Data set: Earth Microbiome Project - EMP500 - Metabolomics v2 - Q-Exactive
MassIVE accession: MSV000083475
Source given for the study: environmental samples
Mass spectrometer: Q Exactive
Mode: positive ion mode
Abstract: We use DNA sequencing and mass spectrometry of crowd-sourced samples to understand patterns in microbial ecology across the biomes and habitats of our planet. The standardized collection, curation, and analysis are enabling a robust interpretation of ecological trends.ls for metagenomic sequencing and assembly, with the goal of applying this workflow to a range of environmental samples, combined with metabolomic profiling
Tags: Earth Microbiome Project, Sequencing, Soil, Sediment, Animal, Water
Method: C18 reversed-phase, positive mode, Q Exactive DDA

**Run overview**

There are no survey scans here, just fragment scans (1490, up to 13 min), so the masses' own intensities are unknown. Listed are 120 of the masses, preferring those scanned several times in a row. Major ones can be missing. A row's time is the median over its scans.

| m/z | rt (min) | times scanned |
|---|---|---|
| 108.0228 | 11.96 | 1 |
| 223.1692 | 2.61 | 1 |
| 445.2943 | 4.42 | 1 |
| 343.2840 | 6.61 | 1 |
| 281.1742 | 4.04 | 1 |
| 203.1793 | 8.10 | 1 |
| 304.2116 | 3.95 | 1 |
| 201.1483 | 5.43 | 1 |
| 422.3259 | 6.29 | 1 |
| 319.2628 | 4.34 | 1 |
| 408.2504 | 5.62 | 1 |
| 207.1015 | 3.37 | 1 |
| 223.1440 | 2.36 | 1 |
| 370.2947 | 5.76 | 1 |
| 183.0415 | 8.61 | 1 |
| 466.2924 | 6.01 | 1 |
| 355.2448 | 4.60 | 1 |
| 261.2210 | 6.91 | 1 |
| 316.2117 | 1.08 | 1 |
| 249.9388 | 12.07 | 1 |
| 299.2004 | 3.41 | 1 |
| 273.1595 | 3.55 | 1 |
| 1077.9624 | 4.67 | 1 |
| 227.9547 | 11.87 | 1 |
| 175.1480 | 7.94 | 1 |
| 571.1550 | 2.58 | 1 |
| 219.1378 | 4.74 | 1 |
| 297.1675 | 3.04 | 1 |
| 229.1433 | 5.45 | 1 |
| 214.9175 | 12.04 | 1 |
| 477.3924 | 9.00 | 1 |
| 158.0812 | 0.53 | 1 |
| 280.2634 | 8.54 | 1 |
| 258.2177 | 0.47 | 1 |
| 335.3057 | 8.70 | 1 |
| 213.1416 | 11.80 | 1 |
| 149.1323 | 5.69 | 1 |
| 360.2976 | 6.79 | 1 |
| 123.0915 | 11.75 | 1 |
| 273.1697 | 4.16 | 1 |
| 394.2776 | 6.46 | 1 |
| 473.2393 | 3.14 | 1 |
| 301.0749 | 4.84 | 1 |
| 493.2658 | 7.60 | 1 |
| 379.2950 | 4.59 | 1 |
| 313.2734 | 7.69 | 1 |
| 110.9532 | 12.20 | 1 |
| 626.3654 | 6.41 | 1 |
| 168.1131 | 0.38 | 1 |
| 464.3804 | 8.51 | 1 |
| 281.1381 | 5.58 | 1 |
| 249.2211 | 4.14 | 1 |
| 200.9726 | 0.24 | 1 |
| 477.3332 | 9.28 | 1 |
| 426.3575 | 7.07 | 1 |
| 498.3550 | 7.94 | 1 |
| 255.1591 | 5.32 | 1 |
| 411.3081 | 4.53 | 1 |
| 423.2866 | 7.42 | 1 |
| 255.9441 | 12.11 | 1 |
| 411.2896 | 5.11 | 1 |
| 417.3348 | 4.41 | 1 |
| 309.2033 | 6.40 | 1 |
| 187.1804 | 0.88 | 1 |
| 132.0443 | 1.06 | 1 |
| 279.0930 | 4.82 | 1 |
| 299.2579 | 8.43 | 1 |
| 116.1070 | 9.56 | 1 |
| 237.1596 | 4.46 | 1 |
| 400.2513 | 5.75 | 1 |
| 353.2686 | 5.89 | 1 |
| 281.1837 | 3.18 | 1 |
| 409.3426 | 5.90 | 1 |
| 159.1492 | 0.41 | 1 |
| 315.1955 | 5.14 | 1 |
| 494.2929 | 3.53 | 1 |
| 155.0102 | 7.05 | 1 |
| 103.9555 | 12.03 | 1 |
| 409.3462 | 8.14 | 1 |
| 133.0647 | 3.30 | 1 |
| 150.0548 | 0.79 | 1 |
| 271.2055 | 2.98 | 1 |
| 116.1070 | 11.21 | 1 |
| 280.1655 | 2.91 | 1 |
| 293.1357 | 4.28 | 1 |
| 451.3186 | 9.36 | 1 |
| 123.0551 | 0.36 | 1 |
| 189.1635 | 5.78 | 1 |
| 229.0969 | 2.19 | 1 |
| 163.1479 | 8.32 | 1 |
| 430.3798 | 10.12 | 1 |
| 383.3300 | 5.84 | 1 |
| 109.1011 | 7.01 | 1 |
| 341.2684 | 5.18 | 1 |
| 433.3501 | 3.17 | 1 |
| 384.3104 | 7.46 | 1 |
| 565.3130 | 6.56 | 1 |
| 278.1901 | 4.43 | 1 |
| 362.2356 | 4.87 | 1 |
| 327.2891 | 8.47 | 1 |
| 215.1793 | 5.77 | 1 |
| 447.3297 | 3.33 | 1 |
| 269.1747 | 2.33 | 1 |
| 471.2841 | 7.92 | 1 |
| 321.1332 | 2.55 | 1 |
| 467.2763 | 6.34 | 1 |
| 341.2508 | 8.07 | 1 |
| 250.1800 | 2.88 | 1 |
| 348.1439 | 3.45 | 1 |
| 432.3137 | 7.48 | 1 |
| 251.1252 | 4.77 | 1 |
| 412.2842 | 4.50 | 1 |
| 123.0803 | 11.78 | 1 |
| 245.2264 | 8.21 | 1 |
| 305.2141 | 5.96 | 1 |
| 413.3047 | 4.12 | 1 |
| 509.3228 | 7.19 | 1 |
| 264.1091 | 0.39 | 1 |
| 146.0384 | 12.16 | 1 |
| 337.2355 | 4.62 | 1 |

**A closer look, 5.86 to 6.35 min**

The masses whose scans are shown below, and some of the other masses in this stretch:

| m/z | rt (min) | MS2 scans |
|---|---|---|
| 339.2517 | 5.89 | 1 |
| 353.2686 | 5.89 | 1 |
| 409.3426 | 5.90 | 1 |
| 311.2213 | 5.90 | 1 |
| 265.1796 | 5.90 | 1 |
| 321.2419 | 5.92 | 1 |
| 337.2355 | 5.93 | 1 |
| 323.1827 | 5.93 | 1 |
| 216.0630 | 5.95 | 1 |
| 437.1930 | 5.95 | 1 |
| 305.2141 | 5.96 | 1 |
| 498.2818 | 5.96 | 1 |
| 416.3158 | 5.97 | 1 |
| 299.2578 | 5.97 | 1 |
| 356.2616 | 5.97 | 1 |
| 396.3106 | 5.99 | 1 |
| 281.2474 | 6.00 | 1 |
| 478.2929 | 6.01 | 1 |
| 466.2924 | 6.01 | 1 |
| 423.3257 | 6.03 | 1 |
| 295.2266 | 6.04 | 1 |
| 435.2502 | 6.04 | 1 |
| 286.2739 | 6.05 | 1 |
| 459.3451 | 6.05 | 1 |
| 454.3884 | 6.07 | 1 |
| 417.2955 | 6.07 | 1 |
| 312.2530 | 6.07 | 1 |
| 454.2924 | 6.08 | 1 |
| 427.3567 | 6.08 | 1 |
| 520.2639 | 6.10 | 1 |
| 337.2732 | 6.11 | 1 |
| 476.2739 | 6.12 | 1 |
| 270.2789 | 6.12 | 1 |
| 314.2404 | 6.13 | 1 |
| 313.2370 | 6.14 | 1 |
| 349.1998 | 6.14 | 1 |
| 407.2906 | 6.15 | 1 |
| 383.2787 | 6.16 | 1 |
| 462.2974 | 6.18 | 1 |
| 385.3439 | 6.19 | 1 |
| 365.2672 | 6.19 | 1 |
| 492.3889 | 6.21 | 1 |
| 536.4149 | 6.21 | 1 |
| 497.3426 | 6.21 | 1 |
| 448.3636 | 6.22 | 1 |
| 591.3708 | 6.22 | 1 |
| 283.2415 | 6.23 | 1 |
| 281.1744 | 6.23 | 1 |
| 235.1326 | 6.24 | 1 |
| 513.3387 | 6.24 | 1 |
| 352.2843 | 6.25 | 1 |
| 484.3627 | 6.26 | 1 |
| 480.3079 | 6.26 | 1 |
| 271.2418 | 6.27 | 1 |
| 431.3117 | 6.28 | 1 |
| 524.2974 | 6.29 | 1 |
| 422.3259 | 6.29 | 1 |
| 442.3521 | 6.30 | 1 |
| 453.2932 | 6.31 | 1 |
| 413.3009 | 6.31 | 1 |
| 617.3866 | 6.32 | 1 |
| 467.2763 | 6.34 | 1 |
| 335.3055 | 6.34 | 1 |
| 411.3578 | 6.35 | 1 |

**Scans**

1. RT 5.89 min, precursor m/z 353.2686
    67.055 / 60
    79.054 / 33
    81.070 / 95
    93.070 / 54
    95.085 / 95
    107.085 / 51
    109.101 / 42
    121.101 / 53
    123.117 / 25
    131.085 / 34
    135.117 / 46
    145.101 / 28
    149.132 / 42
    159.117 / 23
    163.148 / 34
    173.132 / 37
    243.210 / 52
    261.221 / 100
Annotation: A weak lead: MG 18:3, C21H36O4, [M+H]+.
Fragment ions:
67.055 C5H7+
79.054 C6H7+
81.070 C6H9+
93.070 C7H9+
95.085 C7H11+
107.085 C8H11+
109.101 C8H13+
123.117 C9H15+
131.085 C10H11+
135.117 C10H15+
145.101 C11H13+
149.132 C11H17+
159.117 C12H15+
163.148 C12H19+ (C9H18O4 lost)
173.132 C13H17+
243.210 C18H27+
261.221 C18H29O+ (C3H8O3 lost)

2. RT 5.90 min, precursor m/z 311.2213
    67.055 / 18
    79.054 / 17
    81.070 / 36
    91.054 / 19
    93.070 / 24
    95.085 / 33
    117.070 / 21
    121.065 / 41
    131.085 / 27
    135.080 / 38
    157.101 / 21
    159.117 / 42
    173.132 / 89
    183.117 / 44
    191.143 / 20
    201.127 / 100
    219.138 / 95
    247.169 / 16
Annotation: Composition C18H31O4+; not identified further.
Fragment ions:
67.055 C5H7+
79.054 C6H7+
81.070 C6H9+
91.054 C7H7+
93.070 C7H9+
95.085 C7H11+
117.070 C9H9+
121.065 C8H9O+ (C10H22O3 lost)
131.085 C10H11+
135.080 C9H11O+ (C9H20O3 lost)
157.101 C12H13+
159.117 C12H15+
191.143 C13H19O+ (C5H12O3 lost)
247.169 C16H23O2+

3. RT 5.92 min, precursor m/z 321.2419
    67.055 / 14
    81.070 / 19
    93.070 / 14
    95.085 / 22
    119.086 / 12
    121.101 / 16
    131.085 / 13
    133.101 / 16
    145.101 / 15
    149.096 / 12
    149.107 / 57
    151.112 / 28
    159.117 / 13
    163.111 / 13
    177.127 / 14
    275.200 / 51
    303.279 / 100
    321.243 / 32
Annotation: Best ion formula, uncertain: C20H33O3+.
Fragment ions:
67.055 C5H7+
81.070 C6H9+
93.070 C7H9+
95.085 C7H11+
119.086 C9H11+
131.085 C10H11+ (C10H22O3 lost)
133.101 C10H13+ (C10H20O3 lost)
145.101 C11H13+ (C9H20O3 lost)
149.096 C10H13O+ (C10H20O2 lost)
151.112 C10H15O+ (C10H18O2 lost)
159.117 C12H15+ (C8H18O3 lost)
163.111 C11H15O+ (C9H18O2 lost)
177.127 C12H17O+ (C8H16O2 lost)
275.200 C18H27O2+ (C2H6O lost)
321.243 precursor

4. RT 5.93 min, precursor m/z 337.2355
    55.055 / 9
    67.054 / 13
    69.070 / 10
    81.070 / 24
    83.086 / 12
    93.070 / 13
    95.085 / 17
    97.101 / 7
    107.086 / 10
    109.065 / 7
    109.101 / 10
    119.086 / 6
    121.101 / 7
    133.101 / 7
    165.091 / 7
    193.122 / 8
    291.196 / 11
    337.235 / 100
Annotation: Small ions: 165.091 C10H13O2+, 133.101 C10H13+, 119.086 C9H11+, 109.101 C8H13+, 109.065 C7H9O+, 107.086 C8H11+, 97.101 C7H13+, 95.085 C7H11+, 93.070 C7H9+, 83.086 C6H11+, 81.070 C6H9+, 69.070 C5H9+, 67.054 C5H7+, 55.055 C4H7+. Formula: undetermined. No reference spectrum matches.

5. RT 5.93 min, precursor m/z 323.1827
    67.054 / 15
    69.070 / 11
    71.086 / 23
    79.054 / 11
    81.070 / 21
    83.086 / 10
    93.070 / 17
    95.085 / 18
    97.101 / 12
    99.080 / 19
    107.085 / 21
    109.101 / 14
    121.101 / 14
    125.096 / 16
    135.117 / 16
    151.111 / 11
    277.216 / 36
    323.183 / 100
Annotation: Best ion formula, uncertain: C16H28NaO5+. This ion alone may not settle the call.
Fragment ions:
67.054 C5H7+
69.070 C5H9+
71.086 C5H11+
79.054 C6H7+
81.070 C6H9+
83.086 C6H11+
93.070 C7H9+
95.085 C7H11+
97.101 C7H13+
99.080 C6H11O+
107.085 C8H11+
109.101 C8H13+
125.096 C8H13O+ (C8H15NaO4 lost)
135.117 C10H15+ (C6H13NaO5 lost)
151.111 C10H15O+ (C6H13NaO4 lost)
323.183 precursor

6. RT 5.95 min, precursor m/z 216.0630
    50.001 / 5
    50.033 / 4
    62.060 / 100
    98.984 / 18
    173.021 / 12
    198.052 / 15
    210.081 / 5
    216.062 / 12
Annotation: Likely glycerol-3-phosphoethanolamine, NCCOP(=O)(O)OCC(O)CO (C5H14NO6P, [M+H]+). Likely class: Glycerophospholipids.
Fragment ions:
62.060 C2H8NO+ (C3H7O5P lost)
98.984 H4O4P+ (C5H11NO2 lost)
173.021 C3H10O6P+ (C2H5N lost)
198.052 C5H13NO5P+ (H2O lost)
216.062 precursor
Possible structures for C5H14NO6P [M+H]+ (probability):
glycerol-3-phosphoethanolamine, NCCOP(=O)(O)OCC(O)CO: 86%
not listed: 14%

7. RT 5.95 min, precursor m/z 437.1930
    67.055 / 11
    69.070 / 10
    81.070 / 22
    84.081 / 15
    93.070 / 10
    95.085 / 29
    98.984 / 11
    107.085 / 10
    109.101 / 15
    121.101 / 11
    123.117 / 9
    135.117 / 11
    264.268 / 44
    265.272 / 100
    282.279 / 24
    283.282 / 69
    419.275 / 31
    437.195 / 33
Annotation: Small ions: 135.117 C10H15+, 123.117 C9H15+, 109.101 C8H13+, 107.085 C8H11+, 95.085 C7H11+, 93.070 C7H9+, 84.081 C5H10N+, 81.070 C6H9+, 69.070 C5H9+, 67.055 C5H7+. Formula: undetermined. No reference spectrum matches.

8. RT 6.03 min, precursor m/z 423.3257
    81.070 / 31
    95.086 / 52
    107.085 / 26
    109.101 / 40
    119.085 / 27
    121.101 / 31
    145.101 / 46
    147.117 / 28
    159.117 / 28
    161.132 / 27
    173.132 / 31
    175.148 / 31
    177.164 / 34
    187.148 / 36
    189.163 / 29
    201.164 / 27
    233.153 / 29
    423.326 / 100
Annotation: Small ions: 173.132 C13H17+, 161.132 C12H17+, 159.117 C12H15+, 147.117 C11H15+, 145.101 C11H13+, 119.085 C9H11+, 109.101 C8H13+, 107.085 C8H11+, 95.086 C7H11+, 81.070 C6H9+. Formula: undetermined. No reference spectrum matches.

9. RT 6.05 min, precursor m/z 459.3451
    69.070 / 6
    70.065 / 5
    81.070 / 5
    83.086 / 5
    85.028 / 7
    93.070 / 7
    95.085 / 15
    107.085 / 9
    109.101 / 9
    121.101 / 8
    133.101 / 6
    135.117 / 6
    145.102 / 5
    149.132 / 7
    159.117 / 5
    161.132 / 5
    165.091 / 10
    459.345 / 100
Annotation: Small ions: 165.091 C10H13O2+, 159.117 C12H15+, 149.132 C11H17+, 135.117 C10H15+, 133.101 C10H13+, 109.101 C8H13+, 107.085 C8H11+, 95.085 C7H11+, 93.070 C7H9+, 85.028 C4H5O2+, 83.086 C6H11+, 81.070 C6H9+, 70.065 C4H8N+, 69.070 C5H9+. Commonly read as 70.065 (proline immonium), though other structures fit. Formula: undetermined. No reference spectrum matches.

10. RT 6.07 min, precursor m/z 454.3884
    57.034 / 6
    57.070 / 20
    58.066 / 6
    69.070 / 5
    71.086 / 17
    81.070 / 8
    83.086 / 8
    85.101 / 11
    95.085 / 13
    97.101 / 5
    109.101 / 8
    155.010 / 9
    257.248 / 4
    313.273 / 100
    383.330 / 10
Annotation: Likely 5beta-cholestane-3alpha,7alpha,12alpha,26-tetrol, CC(CO)CCCC(C)C1CCC2C3C(O)CC4CC(O)CCC4(C)C3CC(O)C12C or a close isomer (C27H48O4, [M+NH4]+). Likely class: Steroids and steroid derivatives. This scan alone may not settle the call.
Fragment ions:
57.034 C3H5O+
57.070 C4H9+
69.070 C5H9+
71.086 C5H11+
81.070 C6H9+
83.086 C6H11+
85.101 C6H13+
95.085 C7H11+
97.101 C7H13+
109.101 C8H13+
257.248 C16H33O2+ (C11H19NO2 lost)
313.273 C19H37O3+ (C8H15NO lost)
383.330 C27H43O+
Possible structures for C27H48O4 [M+NH4]+ (probability):
5beta-cholestane-3alpha,7alpha,12alpha,26-tetrol, CC(CO)CCCC(C)C1CCC2C3C(O)CC4CC(O)CCC4(C)C3CC(O)C12C: 22%
Cholestane-3,7,12,25-tetrol, CC(CCCC(C)(C)O)C1CCC2C3C(O)CC4CC(O)CCC4(C)C3CC(O)C12C: 9%
5alpha-Cholestane-3alpha,7alpha,16alpha,26-tetrol, CC(CO)CCCC(C)C1C(O)CC2C3C(O)CC4CC(O)CCC4(C)C3CCC21C: 5%
5beta-Cholestane-3alpha,7alpha,12alpha,23-tetrol, CC(C)CC(O)CC(C)C1CCC2C3C(O)CC4CC(O)CCC4(C)C3CC(O)C12C: 4%
5beta-cholestane-3alpha,7alpha,12alpha,24-tetrol, CC(C)C(O)CCC(C)C1CCC2C3C(O)CC4CC(O)CCC4(C)C3CC(O)C12C: 4%
not listed: 56%

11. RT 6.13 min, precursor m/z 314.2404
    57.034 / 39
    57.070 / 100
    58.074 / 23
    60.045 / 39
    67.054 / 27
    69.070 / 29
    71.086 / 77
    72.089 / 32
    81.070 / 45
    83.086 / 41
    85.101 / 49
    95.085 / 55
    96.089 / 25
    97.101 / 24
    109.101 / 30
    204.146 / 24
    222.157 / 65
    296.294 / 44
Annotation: Composition C18H33O4+; not identified further. What was isolated is the M+1 isotope of that ion.

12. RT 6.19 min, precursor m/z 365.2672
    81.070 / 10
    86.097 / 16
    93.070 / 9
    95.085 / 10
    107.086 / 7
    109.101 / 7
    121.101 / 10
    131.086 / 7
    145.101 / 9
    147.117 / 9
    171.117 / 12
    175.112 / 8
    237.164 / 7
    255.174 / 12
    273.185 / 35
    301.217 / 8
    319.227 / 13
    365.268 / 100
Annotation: Small ions: 147.117 C11H15+, 145.101 C11H13+, 131.086 C10H11+, 109.101 C8H13+, 107.086 C8H11+, 95.085 C7H11+, 93.070 C7H9+, 86.097 C5H12N+, 81.070 C6H9+. Commonly read as 86.097 (leucine or isoleucine immonium), though other structures fit. Formula: undetermined. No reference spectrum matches.

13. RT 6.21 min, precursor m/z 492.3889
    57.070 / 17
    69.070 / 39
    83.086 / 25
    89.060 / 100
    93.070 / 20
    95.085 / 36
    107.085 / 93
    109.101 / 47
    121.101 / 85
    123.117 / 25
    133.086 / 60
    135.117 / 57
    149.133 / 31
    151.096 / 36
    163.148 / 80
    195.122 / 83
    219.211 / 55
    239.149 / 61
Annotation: Ion C26H54NO7+, likely [M+NH4]+ of C26H50O7; structure open.
Fragment ions:
57.070 C4H9+
69.070 C5H9+
83.086 C6H11+
93.070 C7H9+
95.085 C7H11+
107.085 C8H11+
109.101 C8H13+
123.117 C9H15+
135.117 C10H15+
149.133 C11H17+
151.096 C6H15O4+
163.148 C12H19+
195.122 C8H19O5+
219.211 C16H27+
239.149 C10H23O6+

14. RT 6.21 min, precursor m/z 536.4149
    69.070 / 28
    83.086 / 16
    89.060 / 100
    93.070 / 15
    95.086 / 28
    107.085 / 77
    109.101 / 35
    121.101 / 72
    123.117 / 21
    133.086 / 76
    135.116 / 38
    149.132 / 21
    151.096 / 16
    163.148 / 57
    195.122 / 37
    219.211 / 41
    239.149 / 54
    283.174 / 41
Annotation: Ion C28H58NO8+, likely [M+NH4]+ of C28H54O8; structure open.
Fragment ions:
69.070 C5H9+
83.086 C6H11+
93.070 C7H9+
95.086 C7H11+
107.085 C8H11+
109.101 C8H13+
123.117 C9H15+
135.116 C10H15+
149.132 C11H17+
151.096 C6H15O4+
163.148 C12H19+
195.122 C8H19O5+
219.211 C16H27+
239.149 C10H23O6+
283.174 C12H27O7+

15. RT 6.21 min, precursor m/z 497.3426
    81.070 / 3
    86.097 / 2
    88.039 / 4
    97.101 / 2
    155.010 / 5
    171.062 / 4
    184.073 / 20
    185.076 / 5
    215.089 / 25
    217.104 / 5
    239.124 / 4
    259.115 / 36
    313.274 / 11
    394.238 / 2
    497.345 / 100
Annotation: Appears at about the same time as scan 13, and together they fit one molecule, C26H50O7, as [M+NH4]+ there and [M+Na]+ here. Going by this scan only: Composition C24H51NO7P+; not identified further. What was isolated is the M+1 isotope of that ion.

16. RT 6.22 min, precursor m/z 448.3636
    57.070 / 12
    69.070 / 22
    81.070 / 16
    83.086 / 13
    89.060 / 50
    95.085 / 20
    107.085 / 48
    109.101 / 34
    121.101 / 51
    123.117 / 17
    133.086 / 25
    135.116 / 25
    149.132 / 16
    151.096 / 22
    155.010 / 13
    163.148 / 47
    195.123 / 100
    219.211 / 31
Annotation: Ion C24H50NO6+, likely [M+NH4]+ of C24H46O6; structure open.
Fragment ions:
57.070 C4H9+
69.070 C5H9+
81.070 C6H9+
83.086 C6H11+
95.085 C7H11+
107.085 C8H11+
109.101 C8H13+
123.117 C9H15+
135.116 C10H15+
149.132 C11H17+
151.096 C6H15O4+
163.148 C12H19+
195.123 C8H19O5+
219.211 C16H27+

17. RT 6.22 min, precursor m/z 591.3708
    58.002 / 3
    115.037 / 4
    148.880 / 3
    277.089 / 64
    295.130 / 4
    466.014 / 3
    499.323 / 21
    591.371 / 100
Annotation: Ranked ion formulas (unconfirmed): C28H56NaO11+ 0.34. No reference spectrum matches.

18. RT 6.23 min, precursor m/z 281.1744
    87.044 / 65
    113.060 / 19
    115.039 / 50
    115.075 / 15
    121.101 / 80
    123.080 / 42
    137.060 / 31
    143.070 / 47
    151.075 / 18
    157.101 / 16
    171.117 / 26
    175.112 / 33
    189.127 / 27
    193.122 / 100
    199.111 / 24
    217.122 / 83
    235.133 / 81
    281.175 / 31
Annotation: Composition C16H25O4+; not identified further.
Fragment ions:
87.044 C4H7O2+ (C12H18O2 lost)
113.060 C6H9O2+ (C10H16O2 lost)
115.039 C5H7O3+ (C11H18O lost)
115.075 C6H11O2+ (C10H14O2 lost)
123.080 C8H11O+ (C8H14O3 lost)
137.060 C8H9O2+ (C8H16O2 lost)
143.070 C7H11O3+ (C9H14O lost)
151.075 C9H11O2+ (C7H14O2 lost)
171.117 C13H15+
175.112 C12H15O+ (C4H10O3 lost)
189.127 C13H17O+ (C3H8O3 lost)
193.122 C12H17O2+ (C4H8O2 lost)
199.111 C14H15O+
217.122 C14H17O2+
235.133 C14H19O3+ (C2H6O lost)
281.175 precursor

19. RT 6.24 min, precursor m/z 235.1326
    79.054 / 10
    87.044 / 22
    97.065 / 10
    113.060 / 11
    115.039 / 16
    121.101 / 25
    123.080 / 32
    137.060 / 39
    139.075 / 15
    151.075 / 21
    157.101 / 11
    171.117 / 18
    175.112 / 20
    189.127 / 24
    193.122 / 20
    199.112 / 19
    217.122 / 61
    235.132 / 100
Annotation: Composition C14H19O3+; not identified further.
Fragment ions:
79.054 C6H7+ (C8H12O3 lost)
87.044 C4H7O2+ (C10H12O lost)
97.065 C6H9O+ (C8H10O2 lost)
113.060 C6H9O2+ (C8H10O lost)
115.039 C5H7O3+ (C9H12 lost)
123.080 C8H11O+ (C6H8O2 lost)
137.060 C8H9O2+ (C6H10O lost)
139.075 C8H11O2+ (C6H8O lost)
151.075 C9H11O2+ (C5H8O lost)
157.101 C12H13+ (C2H6O3 lost)
171.117 C13H15+ (CH2O2 + H2O lost)
175.112 C12H15O+ (C2H4O2 lost)
189.127 C13H17O+ (CH2O2 lost)
193.122 C12H17O2+ (C2H2O lost)
199.112 C14H15O+ (2 H2O lost)
217.122 C14H17O2+ (H2O lost)
235.132 precursor

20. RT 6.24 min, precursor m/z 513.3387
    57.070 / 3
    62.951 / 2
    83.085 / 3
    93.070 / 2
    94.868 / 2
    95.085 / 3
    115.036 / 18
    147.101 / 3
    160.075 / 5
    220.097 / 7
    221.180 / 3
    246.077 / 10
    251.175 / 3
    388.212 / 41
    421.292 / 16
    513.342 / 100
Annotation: Small ions: 160.075 C10H10NO+, 147.101 C7H15O3+, 95.085 C7H11+, 93.070 C7H9+, 83.085 C6H11+. Formula: undetermined. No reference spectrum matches.

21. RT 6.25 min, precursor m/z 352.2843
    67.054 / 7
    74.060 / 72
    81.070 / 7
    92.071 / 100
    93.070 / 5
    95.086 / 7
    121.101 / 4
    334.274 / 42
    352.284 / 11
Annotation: Likely the lipid FA 18:3 amide of serinol (C21H37NO3, [M+H]+).
Fragment ions:
67.054 C5H7+
74.060 C3H8NO+
81.070 C6H9+
92.071 C3H10NO2+
93.070 C7H9+
95.086 C7H11+
334.274 C21H36NO2+ (H2O lost)
352.284 precursor

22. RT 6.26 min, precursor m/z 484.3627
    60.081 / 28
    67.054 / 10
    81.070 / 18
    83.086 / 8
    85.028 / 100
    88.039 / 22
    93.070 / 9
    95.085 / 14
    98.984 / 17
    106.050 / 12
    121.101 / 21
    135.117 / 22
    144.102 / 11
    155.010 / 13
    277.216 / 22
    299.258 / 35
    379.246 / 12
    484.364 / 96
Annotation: acylcarnitine; CAR 20:2;O2; C27H49NO6; [M+H]+.
Fragment ions:
60.081 C3H10N+
67.054 C5H7+
81.070 C6H9+
83.086 C6H11+
85.028 C4H5O2+
88.039 C3H6NO2+
93.070 C7H9+
95.085 C7H11+
106.050 C3H8NO3+
135.117 C10H15+
144.102 C7H14NO2+
277.216 C18H29O2+
299.258 C18H35O3+ (C9H15NO3 lost)
484.364 precursor

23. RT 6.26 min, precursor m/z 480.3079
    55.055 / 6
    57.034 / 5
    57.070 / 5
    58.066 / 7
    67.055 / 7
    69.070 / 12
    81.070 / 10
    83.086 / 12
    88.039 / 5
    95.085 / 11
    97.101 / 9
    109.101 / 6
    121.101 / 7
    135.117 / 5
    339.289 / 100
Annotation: [M+H]+ of LPE 18:1, C23H46NO7P (rule-based lipid annotation).
Fragment ions:
55.055 C4H7+
57.034 C3H5O+
57.070 C4H9+
58.066 C3H8N+
67.055 C5H7+
69.070 C5H9+
81.070 C6H9+
83.086 C6H11+
88.039 C3H6NO2+
95.085 C7H11+
97.101 C7H13+
109.101 C8H13+
135.117 C10H15+
339.289 C21H39O3+ (C2H8NO4P lost)

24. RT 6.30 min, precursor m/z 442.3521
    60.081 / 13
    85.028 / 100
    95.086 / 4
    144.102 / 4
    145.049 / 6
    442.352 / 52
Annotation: Lipid: CAR 18:1;O (C25H47NO5, [M+H]+).
Fragment ions:
60.081 C3H10N+
85.028 C4H5O2+
95.086 C7H11+
144.102 C7H14NO2+
145.049 C6H9O4+
442.352 precursor

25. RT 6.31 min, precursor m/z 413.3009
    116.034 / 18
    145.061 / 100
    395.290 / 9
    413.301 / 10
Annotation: Best ion formula, uncertain: C22H41N2O5+. Likely class: Carboxylic acids and derivatives. This scan alone may not settle the call.
Fragment ions:
116.034 C4H6NO3+
145.061 C5H9N2O3+
395.290 C22H39N2O4+ (H2O lost)
413.301 precursor

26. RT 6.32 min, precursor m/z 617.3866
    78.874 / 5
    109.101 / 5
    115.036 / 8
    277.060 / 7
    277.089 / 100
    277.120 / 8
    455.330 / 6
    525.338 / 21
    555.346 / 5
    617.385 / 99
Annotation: Best ion formula, uncertain: C30H58NaO11+.
Fragment ions:
109.101 C8H13+
115.036 C3H8NaO3+
277.089 C9H18NaO8+
525.338 C27H50NaO8+ (C3H8O3 lost)
617.385 precursor

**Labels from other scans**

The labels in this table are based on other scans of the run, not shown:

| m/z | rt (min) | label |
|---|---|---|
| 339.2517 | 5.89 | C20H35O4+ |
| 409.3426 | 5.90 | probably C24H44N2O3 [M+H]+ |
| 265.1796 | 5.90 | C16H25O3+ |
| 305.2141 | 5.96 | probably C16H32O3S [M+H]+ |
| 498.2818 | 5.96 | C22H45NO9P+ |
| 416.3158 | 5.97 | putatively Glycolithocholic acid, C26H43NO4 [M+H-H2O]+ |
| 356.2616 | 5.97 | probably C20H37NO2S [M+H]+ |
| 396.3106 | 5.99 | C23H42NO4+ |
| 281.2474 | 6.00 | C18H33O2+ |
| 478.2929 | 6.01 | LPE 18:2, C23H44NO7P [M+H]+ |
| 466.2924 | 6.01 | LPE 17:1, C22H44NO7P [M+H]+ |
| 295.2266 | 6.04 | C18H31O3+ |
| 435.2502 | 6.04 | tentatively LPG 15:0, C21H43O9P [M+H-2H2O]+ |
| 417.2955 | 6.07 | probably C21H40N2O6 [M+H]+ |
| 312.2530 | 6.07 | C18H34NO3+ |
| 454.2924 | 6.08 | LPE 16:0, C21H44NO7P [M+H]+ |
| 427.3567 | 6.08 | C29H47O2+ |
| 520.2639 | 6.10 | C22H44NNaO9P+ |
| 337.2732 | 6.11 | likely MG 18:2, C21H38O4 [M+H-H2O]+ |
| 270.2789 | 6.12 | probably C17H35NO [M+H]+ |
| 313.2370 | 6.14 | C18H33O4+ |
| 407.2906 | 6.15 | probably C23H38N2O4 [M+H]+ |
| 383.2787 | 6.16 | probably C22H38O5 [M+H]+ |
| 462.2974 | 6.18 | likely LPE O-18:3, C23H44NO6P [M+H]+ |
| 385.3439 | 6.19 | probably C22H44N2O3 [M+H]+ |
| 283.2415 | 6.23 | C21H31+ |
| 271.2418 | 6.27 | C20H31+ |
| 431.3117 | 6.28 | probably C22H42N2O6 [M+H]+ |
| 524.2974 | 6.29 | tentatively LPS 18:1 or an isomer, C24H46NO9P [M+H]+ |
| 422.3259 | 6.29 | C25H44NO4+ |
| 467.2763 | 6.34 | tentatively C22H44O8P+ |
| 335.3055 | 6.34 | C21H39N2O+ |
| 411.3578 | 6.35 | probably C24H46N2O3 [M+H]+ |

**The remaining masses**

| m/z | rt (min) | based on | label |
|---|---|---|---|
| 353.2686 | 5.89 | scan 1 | tentatively MG 18:3, C21H36O4 [M+H]+ |
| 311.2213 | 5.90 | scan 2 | C18H31O4+ |
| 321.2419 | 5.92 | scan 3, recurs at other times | tentatively C20H33O3+ (perhaps background, or a peak's tail) |
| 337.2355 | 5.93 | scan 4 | unlabelled |
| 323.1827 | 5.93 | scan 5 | tentatively C16H28NaO5+ |
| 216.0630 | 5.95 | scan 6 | likely glycerol-3-phosphoethanolamine, C5H14NO6P [M+H]+ |
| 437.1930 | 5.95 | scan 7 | unlabelled |
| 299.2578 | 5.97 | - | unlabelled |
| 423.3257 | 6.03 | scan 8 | unlabelled |
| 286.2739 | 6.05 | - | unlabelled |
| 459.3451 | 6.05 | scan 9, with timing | probably [M+Na]+ of the molecule that gives 454.3884 (C27H48O4) |
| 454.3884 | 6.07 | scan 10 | likely 5beta-cholestane-3alpha,7alpha,12alpha,26-tetrol or an isomer, C27H48O4 [M+NH4]+ |
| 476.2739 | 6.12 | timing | probably [M+Na]+ of the molecule that gives 454.2924 (LPE 16:0) |
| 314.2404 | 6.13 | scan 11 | perhaps an isotope peak of C18H33O4+ |
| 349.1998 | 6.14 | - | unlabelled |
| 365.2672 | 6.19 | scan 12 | unlabelled |
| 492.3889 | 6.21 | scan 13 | probably C26H50O7 [M+NH4]+ |
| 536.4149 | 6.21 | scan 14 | probably C28H54O8 [M+NH4]+ |
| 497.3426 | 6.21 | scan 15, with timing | probably [M+Na]+ of the molecule that gives 492.3889 (C26H50O7) |
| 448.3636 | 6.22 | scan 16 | probably C24H46O6 [M+NH4]+ |
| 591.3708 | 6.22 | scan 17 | unlabelled |
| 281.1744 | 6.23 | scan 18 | C16H25O4+ |
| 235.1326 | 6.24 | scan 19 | C14H19O3+ |
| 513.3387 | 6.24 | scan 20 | unlabelled |
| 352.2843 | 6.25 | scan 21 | likely FA 18:3 amide of serinol, C21H37NO3 [M+H]+ |
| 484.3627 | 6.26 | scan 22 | CAR 20:2;O2, C27H49NO6 [M+H]+ |
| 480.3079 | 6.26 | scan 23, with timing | LPE 18:1, C23H46NO7P [M+H]+, though it may just be [M+K]+ of the molecule that gives 442.3521 (CAR 18:1;O) |
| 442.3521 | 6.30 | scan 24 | CAR 18:1;O, C25H47NO5 [M+H]+ |
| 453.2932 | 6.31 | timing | probably [M+Na]+ of the molecule that gives 431.3117 (C22H42N2O6) |
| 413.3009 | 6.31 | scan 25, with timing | probably [M+H-H2O]+ of the molecule that gives 431.3117 (C22H42N2O6) |
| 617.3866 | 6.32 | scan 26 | tentatively C30H58NaO11+ |

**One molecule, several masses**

- At 6.07 min, 2 masses probably come from one molecule, likely 5beta-cholestane-3alpha,7alpha,12alpha,26-tetrol or an isomer (C27H48O4): 454.3884 [M+NH4]+ and 459.3451 [M+Na]+.
- At 6.08 min, 2 masses probably come from one molecule, LPE 16:0 (C21H44NO7P): 454.2924 [M+H]+ and 476.2739 [M+Na]+.
- At 6.21 min, 2 masses probably come from one molecule, C26H50O7: 492.3889 [M+NH4]+ and 497.3426 [M+Na]+.
- At 6.28 min, 3 masses probably come from one molecule, C22H42N2O6: 431.3117 [M+H]+, 453.2932 [M+Na]+ and 413.3009 [M+H-H2O]+.